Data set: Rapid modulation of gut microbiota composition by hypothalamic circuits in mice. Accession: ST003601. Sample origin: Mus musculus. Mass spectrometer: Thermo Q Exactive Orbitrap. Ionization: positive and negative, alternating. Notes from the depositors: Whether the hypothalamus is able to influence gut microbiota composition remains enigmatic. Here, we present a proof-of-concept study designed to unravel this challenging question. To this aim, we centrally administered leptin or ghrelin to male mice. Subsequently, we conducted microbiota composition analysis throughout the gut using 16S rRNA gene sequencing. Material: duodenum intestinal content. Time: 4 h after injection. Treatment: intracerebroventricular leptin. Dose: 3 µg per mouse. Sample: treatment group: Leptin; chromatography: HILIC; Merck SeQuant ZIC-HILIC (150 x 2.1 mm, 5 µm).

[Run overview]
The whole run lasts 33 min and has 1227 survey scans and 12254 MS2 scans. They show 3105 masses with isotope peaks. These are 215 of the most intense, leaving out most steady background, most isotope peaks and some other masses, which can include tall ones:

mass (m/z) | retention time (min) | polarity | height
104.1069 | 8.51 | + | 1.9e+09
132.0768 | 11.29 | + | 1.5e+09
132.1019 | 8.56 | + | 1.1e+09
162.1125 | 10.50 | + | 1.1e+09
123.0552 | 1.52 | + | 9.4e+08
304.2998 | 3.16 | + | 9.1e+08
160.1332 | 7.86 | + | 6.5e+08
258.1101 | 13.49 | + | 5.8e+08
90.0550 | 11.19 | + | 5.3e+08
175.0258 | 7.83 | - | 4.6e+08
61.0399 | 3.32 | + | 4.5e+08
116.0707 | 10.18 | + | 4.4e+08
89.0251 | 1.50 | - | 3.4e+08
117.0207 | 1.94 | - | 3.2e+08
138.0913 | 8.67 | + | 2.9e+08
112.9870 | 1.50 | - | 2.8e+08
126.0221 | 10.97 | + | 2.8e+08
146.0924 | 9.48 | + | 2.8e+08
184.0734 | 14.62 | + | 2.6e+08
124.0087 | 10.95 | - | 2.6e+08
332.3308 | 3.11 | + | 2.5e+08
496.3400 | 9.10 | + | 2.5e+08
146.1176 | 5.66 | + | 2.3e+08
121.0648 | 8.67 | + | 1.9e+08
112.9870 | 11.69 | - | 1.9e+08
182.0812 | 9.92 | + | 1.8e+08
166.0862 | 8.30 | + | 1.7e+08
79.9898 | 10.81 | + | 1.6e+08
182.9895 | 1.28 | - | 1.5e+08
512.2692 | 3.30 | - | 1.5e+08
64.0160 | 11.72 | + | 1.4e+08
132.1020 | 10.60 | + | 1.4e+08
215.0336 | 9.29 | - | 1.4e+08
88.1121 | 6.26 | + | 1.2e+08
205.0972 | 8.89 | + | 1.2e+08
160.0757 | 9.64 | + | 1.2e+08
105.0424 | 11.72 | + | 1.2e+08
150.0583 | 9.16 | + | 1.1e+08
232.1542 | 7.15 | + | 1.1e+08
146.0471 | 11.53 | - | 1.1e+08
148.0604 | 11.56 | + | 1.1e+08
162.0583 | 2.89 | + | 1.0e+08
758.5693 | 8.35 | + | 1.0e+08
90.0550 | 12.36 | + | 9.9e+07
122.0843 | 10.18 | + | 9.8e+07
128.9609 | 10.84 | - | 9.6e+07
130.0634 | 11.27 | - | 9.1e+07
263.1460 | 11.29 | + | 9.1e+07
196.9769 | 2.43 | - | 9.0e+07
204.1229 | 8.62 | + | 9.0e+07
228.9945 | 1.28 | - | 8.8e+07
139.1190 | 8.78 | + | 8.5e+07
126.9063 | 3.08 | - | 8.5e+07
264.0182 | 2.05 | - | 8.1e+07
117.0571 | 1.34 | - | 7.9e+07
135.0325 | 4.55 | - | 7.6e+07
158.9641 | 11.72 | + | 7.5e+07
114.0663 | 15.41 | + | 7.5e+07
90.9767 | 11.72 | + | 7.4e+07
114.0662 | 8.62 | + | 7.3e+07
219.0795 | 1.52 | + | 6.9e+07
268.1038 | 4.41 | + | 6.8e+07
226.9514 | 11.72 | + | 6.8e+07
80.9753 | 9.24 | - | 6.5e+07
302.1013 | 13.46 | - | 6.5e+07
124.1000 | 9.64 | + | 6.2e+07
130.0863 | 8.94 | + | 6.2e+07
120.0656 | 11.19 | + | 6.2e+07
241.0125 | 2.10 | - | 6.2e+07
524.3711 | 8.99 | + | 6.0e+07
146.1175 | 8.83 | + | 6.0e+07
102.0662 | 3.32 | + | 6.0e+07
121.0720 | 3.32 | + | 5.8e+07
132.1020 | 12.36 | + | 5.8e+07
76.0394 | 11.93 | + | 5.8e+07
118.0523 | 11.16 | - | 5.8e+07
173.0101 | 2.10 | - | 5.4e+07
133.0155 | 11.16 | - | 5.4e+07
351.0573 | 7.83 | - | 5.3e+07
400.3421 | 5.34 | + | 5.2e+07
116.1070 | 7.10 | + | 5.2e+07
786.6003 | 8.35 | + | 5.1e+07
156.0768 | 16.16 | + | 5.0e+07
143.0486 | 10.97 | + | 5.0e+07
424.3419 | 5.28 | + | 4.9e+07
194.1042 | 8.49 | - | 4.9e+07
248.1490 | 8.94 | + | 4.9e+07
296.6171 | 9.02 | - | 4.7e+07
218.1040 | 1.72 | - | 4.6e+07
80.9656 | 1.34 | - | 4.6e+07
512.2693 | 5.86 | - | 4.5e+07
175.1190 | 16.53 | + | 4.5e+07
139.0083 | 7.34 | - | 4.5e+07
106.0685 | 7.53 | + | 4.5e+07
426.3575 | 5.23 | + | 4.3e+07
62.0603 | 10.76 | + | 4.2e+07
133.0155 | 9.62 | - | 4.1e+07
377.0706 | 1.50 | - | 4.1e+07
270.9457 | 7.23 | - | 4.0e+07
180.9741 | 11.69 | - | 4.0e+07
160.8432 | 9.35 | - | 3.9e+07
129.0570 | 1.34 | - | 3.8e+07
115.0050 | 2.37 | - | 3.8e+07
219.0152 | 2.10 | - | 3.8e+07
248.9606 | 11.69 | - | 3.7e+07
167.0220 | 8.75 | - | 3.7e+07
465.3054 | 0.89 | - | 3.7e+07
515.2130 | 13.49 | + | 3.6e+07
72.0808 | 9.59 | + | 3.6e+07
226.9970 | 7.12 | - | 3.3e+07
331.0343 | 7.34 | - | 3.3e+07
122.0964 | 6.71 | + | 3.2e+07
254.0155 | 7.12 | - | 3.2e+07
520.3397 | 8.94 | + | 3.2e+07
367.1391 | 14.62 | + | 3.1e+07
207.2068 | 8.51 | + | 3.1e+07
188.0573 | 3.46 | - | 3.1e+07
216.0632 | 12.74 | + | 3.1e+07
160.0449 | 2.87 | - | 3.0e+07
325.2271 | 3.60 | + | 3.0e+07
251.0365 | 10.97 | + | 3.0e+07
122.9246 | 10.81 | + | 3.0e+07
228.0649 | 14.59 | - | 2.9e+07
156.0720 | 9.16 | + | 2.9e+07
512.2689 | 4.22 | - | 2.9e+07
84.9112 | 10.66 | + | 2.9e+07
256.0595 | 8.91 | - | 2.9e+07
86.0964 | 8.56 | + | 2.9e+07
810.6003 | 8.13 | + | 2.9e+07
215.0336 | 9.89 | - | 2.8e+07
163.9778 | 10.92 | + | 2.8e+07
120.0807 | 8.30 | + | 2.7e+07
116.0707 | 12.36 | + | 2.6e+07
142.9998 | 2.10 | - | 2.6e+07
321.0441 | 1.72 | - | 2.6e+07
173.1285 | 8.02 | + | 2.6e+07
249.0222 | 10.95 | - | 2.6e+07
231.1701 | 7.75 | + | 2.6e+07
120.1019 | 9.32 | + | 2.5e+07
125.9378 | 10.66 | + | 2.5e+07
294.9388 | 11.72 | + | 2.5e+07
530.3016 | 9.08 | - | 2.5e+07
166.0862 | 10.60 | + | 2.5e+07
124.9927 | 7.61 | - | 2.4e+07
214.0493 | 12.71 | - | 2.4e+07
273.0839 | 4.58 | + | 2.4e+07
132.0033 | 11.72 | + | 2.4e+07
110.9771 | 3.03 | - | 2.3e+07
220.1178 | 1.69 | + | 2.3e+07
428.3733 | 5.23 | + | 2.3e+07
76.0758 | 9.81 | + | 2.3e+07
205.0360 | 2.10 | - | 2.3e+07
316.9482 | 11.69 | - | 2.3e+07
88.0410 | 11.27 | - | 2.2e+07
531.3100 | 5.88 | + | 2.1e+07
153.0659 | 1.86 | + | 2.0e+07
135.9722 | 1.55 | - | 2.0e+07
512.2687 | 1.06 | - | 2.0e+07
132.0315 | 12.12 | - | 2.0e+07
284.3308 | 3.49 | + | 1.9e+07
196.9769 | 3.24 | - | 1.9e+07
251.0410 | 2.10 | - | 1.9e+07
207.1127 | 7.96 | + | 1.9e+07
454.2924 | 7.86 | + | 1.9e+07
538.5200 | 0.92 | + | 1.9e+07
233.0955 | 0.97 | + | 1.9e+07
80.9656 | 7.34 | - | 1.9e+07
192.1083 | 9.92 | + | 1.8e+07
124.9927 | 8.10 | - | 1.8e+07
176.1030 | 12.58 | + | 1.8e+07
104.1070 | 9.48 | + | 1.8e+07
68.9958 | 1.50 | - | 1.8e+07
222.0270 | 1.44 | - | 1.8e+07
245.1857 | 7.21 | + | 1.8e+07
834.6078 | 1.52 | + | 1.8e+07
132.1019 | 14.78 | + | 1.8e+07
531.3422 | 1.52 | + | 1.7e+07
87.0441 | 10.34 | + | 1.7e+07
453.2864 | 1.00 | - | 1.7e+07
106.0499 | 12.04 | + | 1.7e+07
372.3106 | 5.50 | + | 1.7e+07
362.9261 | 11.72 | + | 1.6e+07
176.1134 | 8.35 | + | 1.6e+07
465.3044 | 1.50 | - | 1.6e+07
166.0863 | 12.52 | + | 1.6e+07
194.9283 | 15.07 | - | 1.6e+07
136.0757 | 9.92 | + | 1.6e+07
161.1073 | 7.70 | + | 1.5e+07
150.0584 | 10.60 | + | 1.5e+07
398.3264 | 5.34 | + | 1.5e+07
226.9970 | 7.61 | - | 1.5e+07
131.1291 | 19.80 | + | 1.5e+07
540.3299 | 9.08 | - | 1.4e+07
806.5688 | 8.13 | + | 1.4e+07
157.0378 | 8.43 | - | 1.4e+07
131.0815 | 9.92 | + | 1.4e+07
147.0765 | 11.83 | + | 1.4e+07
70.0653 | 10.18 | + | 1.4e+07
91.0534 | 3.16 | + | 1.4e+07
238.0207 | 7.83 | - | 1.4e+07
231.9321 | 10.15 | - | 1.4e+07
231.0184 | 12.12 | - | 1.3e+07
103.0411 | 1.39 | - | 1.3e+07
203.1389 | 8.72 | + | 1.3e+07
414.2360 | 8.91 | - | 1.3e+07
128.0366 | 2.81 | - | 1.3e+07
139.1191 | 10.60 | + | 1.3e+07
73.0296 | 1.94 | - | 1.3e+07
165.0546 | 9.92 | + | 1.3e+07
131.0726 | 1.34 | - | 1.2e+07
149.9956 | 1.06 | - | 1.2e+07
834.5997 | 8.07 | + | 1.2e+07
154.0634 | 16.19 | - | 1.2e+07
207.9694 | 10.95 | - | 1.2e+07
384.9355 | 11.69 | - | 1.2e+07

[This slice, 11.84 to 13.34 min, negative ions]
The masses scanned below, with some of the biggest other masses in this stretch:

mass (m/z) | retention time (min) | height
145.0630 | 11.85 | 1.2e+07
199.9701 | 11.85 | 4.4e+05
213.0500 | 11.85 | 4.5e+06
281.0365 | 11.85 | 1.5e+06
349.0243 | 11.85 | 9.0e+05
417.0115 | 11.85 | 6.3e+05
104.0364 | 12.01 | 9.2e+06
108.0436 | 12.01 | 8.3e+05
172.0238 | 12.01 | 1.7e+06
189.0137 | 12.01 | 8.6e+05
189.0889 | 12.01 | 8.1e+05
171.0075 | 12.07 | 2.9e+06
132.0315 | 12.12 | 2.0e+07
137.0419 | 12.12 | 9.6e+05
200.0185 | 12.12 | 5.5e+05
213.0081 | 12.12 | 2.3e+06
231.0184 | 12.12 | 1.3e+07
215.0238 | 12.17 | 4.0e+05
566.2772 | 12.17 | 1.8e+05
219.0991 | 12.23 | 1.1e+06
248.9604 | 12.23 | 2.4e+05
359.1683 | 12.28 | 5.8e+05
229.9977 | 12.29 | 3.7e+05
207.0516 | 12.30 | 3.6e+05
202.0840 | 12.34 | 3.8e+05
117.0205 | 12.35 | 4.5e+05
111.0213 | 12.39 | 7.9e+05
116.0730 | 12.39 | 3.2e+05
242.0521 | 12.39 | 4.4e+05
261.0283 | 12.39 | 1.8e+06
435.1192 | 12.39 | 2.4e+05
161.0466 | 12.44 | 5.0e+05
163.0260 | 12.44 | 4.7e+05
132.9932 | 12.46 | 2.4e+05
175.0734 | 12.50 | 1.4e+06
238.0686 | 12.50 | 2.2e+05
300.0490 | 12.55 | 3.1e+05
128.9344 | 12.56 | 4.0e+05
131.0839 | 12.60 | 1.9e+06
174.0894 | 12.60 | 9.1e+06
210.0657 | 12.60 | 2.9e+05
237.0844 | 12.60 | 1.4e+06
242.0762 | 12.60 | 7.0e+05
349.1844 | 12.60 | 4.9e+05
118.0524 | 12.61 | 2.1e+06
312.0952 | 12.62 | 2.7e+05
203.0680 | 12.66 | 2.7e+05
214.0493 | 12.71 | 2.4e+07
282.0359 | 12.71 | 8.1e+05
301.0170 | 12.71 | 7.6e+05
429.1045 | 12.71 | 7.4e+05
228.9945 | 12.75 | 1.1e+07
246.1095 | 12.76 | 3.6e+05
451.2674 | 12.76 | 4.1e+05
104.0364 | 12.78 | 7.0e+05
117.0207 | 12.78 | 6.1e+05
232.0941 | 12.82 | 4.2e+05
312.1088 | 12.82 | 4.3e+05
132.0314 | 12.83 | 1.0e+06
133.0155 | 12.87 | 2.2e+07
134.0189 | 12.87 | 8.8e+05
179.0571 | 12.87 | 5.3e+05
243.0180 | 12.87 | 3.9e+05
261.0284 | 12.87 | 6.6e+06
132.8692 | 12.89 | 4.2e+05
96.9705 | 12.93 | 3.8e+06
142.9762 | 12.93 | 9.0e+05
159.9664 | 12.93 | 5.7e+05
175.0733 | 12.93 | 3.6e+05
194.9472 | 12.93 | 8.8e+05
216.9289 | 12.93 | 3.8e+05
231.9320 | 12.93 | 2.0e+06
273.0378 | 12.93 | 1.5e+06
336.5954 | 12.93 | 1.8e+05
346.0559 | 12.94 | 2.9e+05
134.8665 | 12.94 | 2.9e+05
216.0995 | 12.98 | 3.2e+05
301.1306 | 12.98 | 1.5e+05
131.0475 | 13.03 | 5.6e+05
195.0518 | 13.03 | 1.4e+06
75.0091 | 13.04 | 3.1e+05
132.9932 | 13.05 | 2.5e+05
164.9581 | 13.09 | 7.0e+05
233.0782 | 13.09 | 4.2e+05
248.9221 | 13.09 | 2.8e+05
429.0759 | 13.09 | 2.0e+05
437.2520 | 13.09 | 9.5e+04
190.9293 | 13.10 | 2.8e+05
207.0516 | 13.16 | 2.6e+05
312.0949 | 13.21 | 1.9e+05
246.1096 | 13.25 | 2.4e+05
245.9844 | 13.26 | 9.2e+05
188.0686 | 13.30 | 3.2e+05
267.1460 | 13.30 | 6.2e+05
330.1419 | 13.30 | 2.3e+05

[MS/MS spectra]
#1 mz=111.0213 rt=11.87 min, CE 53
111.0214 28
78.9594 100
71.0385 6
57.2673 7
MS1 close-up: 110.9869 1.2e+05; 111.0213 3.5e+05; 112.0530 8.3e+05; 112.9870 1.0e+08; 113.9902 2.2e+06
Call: Reads as inorganic or metal-containing ion. This scan alone may not settle the call. Estimated probability 0.78.

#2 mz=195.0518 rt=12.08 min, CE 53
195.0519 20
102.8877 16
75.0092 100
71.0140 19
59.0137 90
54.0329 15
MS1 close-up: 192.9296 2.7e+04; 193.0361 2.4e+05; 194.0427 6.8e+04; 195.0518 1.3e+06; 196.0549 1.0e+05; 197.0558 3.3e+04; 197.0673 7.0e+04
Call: Tentative composition C6H11O7-. This scan alone may not settle the call. Estimated probability 0.74.
Assigned peaks:
  59.0137 C2H3O2-
  71.0140 C3H3O2-
  75.0092 C2H3O3-
  195.0519 C6H11O7- precursor

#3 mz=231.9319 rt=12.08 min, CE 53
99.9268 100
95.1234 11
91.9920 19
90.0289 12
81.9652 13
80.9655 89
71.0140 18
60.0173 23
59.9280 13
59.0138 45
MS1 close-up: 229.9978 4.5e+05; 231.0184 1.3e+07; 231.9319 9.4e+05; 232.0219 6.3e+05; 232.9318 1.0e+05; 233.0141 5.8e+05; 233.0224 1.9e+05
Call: No annotation.

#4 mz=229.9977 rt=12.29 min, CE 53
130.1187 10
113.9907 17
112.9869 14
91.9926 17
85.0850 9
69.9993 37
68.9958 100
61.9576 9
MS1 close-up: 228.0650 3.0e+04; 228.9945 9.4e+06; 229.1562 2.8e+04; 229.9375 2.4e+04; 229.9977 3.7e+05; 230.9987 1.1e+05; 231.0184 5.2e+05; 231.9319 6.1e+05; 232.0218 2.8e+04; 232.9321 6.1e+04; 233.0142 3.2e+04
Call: Tentative composition C4H3F6O4-. The selected precursor is its M+1 isotope peak. Estimated probability 0.70.

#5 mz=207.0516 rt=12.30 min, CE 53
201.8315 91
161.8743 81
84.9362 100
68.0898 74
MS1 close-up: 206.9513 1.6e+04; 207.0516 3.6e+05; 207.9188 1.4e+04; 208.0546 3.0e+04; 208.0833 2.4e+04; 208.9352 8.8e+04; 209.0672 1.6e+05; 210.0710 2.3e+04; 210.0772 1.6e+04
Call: Tentative composition C7H11O7-. This scan alone may not settle the call. Much of the strong signal is not assigned to this ion.

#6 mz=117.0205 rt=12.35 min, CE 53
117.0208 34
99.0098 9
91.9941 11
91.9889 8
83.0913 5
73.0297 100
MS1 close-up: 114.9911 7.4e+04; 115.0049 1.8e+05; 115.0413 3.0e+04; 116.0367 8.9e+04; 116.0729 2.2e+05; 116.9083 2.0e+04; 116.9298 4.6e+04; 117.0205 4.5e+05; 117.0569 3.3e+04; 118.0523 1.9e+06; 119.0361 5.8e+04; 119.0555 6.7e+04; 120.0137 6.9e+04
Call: Tentative composition C5HN4-. Another ion of the same compound would help confirm this.

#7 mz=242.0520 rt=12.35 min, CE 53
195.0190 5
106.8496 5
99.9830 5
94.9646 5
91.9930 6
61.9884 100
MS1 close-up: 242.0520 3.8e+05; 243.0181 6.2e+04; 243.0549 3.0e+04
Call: Formula candidates: C6H12NO9-, score 0.24. Neutral losses: C6H12O6 to 61.9884.

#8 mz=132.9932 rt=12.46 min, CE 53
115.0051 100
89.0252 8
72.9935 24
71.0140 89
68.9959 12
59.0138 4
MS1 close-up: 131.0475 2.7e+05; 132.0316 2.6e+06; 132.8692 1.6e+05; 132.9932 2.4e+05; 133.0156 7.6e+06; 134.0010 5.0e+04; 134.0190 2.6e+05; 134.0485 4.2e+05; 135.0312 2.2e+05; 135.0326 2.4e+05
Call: Small ions: 71.0140 C3H3O2-. The spectrum may be mixed.

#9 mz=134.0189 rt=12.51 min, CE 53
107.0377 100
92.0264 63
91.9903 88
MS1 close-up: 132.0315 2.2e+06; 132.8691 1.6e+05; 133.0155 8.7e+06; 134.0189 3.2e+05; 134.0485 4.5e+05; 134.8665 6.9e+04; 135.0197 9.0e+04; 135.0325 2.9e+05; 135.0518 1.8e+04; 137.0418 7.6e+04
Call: Tentative composition C5HN4O-. The selected precursor is its M+1 isotope peak. The spectrum may be mixed.

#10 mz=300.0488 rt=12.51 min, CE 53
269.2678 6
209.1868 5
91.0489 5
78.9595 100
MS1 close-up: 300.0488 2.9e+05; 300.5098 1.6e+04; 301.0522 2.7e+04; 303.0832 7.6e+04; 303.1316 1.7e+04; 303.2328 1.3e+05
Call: Ion C8H15NO9P-, likely [M-H]- of C8H16NO9P; structure open. Estimated probability 0.85.
Assigned peaks:
  78.9595 O3P-
Possible structures for C8H16NO9P [M-H]- (probability):
  0.34 N-Acetyl-glucosamine 1-phosphate, CC(=O)NC1C(OP(=O)(O)O)OC(CO)C(O)C1O
  0.66 other

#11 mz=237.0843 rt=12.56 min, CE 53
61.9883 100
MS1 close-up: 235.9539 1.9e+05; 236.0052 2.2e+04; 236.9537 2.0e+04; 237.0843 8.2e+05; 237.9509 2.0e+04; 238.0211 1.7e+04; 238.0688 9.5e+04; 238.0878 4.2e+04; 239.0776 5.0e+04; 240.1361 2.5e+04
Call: Formula candidates: C6H13N4O6-, score 0.26.

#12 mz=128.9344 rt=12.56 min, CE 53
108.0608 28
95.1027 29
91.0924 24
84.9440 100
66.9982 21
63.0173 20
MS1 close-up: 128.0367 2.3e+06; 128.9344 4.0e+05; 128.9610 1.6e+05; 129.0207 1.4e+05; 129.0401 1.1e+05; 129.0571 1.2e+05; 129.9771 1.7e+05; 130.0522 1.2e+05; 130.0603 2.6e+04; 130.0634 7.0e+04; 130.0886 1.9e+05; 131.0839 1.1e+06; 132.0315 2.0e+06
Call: Reads as inorganic or metal-containing ion. This scan alone may not settle the call. Estimated probability 0.78. The spectrum may be mixed.

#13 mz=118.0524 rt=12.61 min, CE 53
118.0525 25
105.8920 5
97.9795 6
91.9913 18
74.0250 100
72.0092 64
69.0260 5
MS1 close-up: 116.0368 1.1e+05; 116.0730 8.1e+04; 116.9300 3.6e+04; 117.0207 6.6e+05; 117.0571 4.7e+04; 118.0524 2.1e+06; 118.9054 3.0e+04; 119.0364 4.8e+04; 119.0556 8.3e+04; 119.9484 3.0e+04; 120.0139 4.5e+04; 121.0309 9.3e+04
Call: Small ions: 74.0250 C2H4NO2-, 72.0092 C2H2NO2-.

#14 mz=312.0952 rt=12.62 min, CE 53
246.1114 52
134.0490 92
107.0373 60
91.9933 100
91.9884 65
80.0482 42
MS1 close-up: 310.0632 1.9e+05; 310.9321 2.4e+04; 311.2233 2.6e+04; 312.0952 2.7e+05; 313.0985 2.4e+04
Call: Tentative composition C11H14N5O6-. The call may need more than this one scan. Much of the strong signal is not assigned to this ion.

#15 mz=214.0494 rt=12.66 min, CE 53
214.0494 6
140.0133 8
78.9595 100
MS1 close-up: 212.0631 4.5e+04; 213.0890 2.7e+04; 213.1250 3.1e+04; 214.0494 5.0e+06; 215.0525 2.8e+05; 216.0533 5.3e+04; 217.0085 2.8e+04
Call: [M-H]- of C5H14NO6P, probably glycerol-3-phosphoethanolamine, NCCOP(=O)(O)OCC(O)CO. Estimated probability 0.77.
Assigned peaks:
  78.9595 O3P- metaphosphate
  214.0494 C5H13NO6P- precursor
Possible structures for C5H14NO6P [M-H]- (probability):
  0.77 glycerol-3-phosphoethanolamine, NCCOP(=O)(O)OCC(O)CO
  0.03 NCCOP(=O)(O)OC(CO)CO (in silico)
  0.20 other

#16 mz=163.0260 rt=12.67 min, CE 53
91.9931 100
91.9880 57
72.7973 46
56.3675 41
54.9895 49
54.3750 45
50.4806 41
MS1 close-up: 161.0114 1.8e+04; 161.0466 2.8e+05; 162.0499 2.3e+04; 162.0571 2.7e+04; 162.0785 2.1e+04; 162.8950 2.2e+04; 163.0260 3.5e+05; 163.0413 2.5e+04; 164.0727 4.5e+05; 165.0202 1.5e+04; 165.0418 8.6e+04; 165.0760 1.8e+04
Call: Tentative composition C6H3N4O2-. Much of the strong signal is not assigned to this ion.

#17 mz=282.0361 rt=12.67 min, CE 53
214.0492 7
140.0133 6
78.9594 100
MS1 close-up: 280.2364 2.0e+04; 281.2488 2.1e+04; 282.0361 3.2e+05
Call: Comes out with scan 15, and together they fit one molecule, C5H14NO6P, as [M-H]- there and [M-H+HCOONa]- here. [M-H+HCOONa]- of C5H14NO6P, probably glycerol-3-phosphoethanolamine, NCCOP(=O)(O)OCC(O)CO. Estimated probability 0.71. Class: Glycerophospholipids. Another ion of the same compound would help confirm this.
Assigned peaks:
  78.9594 O3P- metaphosphate
  214.0492 C5H13NO6P-

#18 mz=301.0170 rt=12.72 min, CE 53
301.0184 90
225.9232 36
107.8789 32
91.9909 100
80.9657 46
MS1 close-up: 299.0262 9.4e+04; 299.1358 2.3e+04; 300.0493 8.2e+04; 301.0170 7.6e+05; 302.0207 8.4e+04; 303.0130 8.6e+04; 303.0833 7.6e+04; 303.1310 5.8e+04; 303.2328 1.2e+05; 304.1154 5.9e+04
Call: Reads as inorganic or metal-containing ion. Estimated probability 0.65.

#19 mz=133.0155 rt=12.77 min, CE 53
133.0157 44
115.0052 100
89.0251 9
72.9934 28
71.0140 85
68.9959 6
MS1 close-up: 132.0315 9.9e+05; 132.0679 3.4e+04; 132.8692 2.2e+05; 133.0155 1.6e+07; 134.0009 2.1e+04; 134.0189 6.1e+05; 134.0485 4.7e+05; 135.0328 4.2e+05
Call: Tentative composition C5HN4O-. This scan alone may not settle the call.

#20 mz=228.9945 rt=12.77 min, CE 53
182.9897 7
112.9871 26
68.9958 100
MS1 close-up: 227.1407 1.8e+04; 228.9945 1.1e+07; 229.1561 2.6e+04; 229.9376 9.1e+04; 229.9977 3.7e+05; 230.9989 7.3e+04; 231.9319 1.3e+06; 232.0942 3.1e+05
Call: Tentative composition C4H3F6O4-. Estimated probability 0.84.
Assigned peaks:
  68.9958 CF3-
  182.9897 C3HF6O2-

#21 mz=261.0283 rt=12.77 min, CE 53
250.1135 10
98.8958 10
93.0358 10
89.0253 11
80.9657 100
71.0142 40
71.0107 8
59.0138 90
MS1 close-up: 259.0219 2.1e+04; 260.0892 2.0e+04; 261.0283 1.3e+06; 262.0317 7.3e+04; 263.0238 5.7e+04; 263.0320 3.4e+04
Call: Formula candidates: C6H13O9S-, score 0.84. The first would be C6H14O9S as [M-H]-. If C6H13O9S-: fragments: 89.0253 C3H5O3-, 80.9657 HO3S-, 71.0142 C3H3O2-, 59.0138 C2H3O2-. Neutral losses: C6H12O6 to 80.9657.

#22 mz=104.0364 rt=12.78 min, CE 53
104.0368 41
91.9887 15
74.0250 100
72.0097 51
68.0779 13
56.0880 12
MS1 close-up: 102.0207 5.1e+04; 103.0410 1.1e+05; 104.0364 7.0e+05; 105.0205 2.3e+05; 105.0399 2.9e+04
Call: Neutral losses: CH2O to 74.0250, CH4O to 72.0097. Small ions: 74.0250 C2H4NO2-, 72.0097 C2H2NO2-.

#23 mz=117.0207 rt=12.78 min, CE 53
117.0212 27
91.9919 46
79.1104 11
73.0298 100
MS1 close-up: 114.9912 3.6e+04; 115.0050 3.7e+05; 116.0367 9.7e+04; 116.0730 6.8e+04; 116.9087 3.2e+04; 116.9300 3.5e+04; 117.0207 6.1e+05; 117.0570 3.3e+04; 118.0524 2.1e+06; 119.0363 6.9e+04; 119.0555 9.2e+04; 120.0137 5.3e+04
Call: Ion formula C5HN4-; adduct and structure open. Another ion of the same compound would help confirm this.

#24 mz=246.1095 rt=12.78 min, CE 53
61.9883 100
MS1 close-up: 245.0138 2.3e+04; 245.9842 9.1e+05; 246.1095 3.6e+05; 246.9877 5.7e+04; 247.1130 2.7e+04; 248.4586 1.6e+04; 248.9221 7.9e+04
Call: Ion formula C9H16N3O5-; adduct and structure open. Estimated probability 0.97. The spectrum may be mixed.

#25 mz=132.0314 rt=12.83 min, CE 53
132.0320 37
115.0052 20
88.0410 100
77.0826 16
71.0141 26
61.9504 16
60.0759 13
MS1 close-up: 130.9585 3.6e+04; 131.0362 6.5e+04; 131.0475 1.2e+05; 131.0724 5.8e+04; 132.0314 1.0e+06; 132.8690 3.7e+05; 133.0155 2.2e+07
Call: Neutral losses: NH3 to 115.0052, CO2 to 88.0410. Small ions: 71.0141 C3H3O2-.

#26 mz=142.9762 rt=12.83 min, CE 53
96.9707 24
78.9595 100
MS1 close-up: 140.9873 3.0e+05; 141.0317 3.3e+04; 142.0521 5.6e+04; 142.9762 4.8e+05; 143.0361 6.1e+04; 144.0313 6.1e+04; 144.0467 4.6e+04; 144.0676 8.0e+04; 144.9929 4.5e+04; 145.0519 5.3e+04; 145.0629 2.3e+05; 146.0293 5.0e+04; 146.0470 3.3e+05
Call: Neutral losses: CH2O2 to 96.9707, CH2O2 + H2O to 78.9595.

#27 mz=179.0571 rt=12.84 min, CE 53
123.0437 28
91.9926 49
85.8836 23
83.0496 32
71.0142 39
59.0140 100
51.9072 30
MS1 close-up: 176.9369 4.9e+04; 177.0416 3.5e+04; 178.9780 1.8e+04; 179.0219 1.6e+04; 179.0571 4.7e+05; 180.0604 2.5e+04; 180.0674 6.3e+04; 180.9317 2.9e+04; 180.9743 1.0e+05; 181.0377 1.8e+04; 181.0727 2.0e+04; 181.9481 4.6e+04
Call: Tentative composition C7H7N4O2-. This scan alone may not settle the call. Estimated probability 0.75.
Assigned peaks:
  59.0140 C2H3O2-
  71.0142 C3H3O2-
  83.0496 C5H7O-
  123.0437 C5H5N3O-•

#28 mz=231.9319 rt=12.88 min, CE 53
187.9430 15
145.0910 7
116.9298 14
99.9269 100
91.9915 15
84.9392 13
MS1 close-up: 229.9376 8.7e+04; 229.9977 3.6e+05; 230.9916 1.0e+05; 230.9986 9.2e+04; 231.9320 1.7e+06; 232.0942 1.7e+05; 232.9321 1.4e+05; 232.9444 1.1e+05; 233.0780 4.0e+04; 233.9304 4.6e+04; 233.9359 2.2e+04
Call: Reads as inorganic or metal-containing ion. Estimated probability 0.80.

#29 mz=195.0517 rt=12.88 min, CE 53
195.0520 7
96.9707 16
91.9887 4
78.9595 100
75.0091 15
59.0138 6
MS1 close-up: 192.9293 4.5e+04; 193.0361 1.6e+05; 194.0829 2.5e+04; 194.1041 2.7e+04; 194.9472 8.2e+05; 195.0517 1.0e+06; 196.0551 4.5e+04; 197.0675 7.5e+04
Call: Tentative composition C6H11O7-. This scan alone may not settle the call. Much of the strong signal is not assigned to this ion.

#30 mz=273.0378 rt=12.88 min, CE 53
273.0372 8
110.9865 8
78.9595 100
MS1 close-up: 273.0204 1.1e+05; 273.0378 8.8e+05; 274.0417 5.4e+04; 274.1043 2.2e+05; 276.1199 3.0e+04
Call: Formula candidates: C7H14O9P-, score 0.86. The first would be C7H15O9P as [M-H]-.

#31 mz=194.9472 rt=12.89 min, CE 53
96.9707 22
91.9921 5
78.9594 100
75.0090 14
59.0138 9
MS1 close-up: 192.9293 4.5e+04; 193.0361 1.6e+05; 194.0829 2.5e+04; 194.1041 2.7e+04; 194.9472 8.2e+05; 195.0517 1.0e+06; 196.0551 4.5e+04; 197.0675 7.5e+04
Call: Reads as salt cluster ion (C2H5O6PK-). Estimated probability 0.93. The spectrum may be mixed.

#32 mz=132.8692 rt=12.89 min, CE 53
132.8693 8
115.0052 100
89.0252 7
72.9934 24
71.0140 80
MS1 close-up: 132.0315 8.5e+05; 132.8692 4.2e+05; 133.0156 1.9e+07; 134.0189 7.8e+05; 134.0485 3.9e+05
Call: No confident match or formula. The spectrum may be mixed.

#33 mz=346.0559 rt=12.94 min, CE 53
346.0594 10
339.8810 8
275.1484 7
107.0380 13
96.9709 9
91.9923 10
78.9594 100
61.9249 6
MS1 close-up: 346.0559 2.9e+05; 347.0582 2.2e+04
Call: Unassigned.

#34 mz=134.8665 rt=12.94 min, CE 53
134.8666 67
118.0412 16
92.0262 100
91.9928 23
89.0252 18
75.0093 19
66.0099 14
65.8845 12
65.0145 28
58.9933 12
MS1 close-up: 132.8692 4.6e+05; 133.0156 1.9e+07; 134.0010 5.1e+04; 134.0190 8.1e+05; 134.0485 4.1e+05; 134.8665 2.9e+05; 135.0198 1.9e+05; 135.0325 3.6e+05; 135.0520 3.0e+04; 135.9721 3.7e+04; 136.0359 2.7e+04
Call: No annotation. The spectrum may be mixed.

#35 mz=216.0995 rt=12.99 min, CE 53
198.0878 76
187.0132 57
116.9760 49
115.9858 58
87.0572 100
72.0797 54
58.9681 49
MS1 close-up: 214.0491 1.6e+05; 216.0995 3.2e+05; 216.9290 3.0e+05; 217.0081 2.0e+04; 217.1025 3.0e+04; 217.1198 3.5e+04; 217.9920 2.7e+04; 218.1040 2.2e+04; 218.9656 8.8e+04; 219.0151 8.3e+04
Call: [M-H]- of C8H15N3O4; a weak lead is Alanyl-l-glutamine, CC(N)C(=O)NC(CCC(N)=O)C(=O)O or something close to it. This scan alone may not settle the call. Estimated probability 0.59.
Assigned peaks:
  87.0572 C3H7N2O-
  115.9858 C2N2O4-•
  198.0878 C8H12N3O3-

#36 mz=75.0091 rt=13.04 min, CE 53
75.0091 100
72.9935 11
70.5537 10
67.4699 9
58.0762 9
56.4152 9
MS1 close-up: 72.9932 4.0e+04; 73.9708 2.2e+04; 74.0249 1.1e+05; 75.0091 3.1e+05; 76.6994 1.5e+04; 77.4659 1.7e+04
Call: Ion C2H3O3-, likely [M-H]- of C2H4O3; structure open.

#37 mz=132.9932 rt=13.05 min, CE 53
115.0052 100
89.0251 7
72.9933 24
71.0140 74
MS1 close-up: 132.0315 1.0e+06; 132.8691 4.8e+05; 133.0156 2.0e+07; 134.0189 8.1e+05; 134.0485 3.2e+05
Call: Small ions: 71.0140 C3H3O2-. The spectrum may be mixed.

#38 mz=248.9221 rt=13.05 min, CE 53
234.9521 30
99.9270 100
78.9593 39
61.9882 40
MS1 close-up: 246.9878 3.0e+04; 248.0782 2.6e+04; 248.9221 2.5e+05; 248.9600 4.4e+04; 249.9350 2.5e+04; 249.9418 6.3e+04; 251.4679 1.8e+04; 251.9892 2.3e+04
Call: Reads as inorganic or metal-containing ion. Estimated probability 0.65.

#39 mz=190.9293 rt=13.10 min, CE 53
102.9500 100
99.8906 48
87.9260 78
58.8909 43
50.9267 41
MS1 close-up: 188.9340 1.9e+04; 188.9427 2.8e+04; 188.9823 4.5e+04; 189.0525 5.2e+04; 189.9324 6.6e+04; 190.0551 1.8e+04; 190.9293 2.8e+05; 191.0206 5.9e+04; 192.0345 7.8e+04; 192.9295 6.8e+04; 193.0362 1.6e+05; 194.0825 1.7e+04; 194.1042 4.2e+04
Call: Reads as inorganic or metal-containing ion. Estimated probability 0.65.

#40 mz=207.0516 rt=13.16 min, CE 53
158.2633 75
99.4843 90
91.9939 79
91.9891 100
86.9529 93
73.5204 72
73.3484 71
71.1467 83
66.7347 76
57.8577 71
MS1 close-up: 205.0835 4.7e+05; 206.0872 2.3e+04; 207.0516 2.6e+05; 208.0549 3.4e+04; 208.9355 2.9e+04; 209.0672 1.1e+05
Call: Tentative composition C7H11O7-. This scan alone may not settle the call. Much of the strong signal is not assigned to this ion.

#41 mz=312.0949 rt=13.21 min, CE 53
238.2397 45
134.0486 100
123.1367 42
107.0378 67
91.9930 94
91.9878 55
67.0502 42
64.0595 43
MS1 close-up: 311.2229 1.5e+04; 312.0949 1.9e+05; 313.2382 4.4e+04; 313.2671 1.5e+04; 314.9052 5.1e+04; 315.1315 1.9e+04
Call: [M+HCOO]- of C10H13N5O4; a weak lead is Adenosine, Nc1ncnc2c1ncn2C1OC(CO)C(O)C1O or something close to it. Much of the strong signal is not assigned to this ion.

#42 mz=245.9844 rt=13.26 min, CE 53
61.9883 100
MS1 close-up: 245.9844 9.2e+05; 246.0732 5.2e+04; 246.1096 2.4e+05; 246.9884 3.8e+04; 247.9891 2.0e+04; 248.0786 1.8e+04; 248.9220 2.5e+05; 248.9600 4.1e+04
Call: Formula candidates: C4H9NO7PS-, score 0.53.

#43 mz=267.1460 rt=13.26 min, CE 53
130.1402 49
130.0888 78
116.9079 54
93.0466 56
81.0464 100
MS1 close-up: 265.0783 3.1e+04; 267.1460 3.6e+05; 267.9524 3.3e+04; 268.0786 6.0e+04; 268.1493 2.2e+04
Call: [M-H]- of C12H20N4O3; a weak lead is Histidinyl-Leucine, CC(C)CC(NC(=O)C(N)Cc1c[nH]cn1)C(=O)O or something close to it.

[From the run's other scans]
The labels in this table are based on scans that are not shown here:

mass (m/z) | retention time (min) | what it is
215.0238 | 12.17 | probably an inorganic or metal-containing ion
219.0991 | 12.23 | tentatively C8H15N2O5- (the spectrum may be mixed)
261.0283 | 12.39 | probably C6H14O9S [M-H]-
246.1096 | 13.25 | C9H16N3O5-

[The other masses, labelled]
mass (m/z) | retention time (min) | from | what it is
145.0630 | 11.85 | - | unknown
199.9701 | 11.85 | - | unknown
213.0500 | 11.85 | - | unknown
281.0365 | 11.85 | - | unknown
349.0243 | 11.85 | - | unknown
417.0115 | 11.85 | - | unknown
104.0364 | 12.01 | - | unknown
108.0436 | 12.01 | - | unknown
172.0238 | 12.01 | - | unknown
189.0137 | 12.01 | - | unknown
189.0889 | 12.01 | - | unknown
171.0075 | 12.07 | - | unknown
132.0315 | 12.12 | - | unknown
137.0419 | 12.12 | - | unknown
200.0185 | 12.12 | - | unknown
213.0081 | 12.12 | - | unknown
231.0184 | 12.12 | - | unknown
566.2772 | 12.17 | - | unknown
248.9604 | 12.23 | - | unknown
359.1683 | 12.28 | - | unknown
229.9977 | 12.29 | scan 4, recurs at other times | perhaps an isotope peak of C4H3F6O4- (perhaps background, or a peak's tail)
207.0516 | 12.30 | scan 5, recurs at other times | tentatively C7H11O7- (the spectrum may be mixed) (perhaps background, or a peak's tail)
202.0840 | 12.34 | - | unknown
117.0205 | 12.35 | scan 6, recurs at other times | tentatively C5HN4- (perhaps background, or a peak's tail)
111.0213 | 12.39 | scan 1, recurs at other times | probably an inorganic or metal-containing ion (perhaps background, or a peak's tail)
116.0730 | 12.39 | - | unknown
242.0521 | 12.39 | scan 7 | unknown
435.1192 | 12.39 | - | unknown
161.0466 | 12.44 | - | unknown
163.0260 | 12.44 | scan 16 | tentatively C6H3N4O2- (the spectrum may be mixed)
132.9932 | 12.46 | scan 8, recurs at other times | unknown (perhaps background, or a peak's tail)
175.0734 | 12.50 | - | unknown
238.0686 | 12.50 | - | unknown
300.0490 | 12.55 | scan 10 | probably C8H16NO9P [M-H]-
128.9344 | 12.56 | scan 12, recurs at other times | probably an inorganic or metal-containing ion (perhaps background, or a peak's tail)
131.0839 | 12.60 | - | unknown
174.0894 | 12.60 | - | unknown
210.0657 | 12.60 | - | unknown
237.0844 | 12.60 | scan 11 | unknown
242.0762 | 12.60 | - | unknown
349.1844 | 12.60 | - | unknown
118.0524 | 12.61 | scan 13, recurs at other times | unknown (perhaps background, or a peak's tail)
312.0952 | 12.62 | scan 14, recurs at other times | tentatively C11H14N5O6- (the spectrum may be mixed) (perhaps background, or a peak's tail)
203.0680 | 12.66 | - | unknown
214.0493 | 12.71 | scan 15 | likely glycerol-3-phosphoethanolamine, C5H14NO6P [M-H]-
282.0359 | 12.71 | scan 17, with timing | probably [M-H+HCOONa]- of the molecule that gives 214.0493 (likely glycerol-3-phosphoethanolamine)
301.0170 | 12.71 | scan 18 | probably an inorganic or metal-containing ion
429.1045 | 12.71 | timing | probably [2M-H]- of the molecule that gives 214.0493 (likely glycerol-3-phosphoethanolamine)
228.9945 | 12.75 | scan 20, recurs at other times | tentatively C4H3F6O4- (perhaps background, or a peak's tail)
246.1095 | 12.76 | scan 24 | C9H16N3O5- (the spectrum may be mixed)
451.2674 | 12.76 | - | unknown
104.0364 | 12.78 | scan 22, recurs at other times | unknown (perhaps background, or a peak's tail)
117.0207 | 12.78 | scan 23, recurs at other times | probably C5HN4- (perhaps background, or a peak's tail)
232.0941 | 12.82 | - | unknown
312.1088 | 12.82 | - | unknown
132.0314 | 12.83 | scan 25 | unknown
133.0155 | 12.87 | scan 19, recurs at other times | tentatively C5HN4O- (perhaps background, or a peak's tail)
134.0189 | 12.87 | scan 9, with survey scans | probably an isotope peak of 133.0155
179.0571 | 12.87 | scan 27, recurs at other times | tentatively C7H7N4O2- (perhaps background, or a peak's tail)
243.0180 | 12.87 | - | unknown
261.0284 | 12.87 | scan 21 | unknown
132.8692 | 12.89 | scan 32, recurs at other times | unknown (perhaps background, or a peak's tail)
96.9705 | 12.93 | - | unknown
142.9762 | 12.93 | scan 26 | unknown
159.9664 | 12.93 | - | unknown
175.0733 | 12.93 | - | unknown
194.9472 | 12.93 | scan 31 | probably a salt cluster ion
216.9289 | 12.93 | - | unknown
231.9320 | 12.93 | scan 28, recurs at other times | probably an inorganic or metal-containing ion (perhaps background, or a peak's tail)
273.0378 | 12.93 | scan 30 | unknown
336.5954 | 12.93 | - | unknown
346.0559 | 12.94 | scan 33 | unknown
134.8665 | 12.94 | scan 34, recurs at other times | unknown (perhaps background, or a peak's tail)
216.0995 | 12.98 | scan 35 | tentatively Alanyl-l-glutamine or an isomer, C8H15N3O4 [M-H]-
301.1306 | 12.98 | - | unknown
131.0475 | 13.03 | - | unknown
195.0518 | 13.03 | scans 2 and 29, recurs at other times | tentatively C6H11O7- (perhaps background, or a peak's tail)
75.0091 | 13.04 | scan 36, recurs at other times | probably C2H4O3 [M-H]- (perhaps background, or a peak's tail)
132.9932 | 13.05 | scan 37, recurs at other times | unknown (perhaps background, or a peak's tail)
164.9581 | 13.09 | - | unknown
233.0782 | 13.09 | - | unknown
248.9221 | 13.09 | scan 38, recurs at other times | probably an inorganic or metal-containing ion (perhaps background, or a peak's tail)
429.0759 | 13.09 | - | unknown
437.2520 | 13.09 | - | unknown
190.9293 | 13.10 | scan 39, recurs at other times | probably an inorganic or metal-containing ion (perhaps background, or a peak's tail)
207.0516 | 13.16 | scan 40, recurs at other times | tentatively C7H11O7- (the spectrum may be mixed) (perhaps background, or a peak's tail)
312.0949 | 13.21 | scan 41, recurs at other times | tentatively Adenosine or an isomer, C10H13N5O4 [M+HCOO]- (the spectrum may be mixed) (perhaps background, or a peak's tail)
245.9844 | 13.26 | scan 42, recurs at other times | unknown (perhaps background, or a peak's tail)
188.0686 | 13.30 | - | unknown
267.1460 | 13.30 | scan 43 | tentatively Histidinyl-Leucine or an isomer, C12H20N4O3 [M-H]-
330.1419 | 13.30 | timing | probably [M+NO3]- of the molecule that gives 267.1460 (tentatively Histidinyl-Leucine or an isomer)

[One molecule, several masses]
- At 12.71 min, 3 masses probably come from one molecule, likely glycerol-3-phosphoethanolamine (C5H14NO6P): 214.0493 [M-H]-, 282.0359 [M-H+HCOONa]- and 429.1045 [2M-H]-.
- At 13.30 min, 2 masses probably come from one molecule, tentatively Histidinyl-Leucine or an isomer (C12H20N4O3): 267.1460 [M-H]- and 330.1419 [M+NO3]-.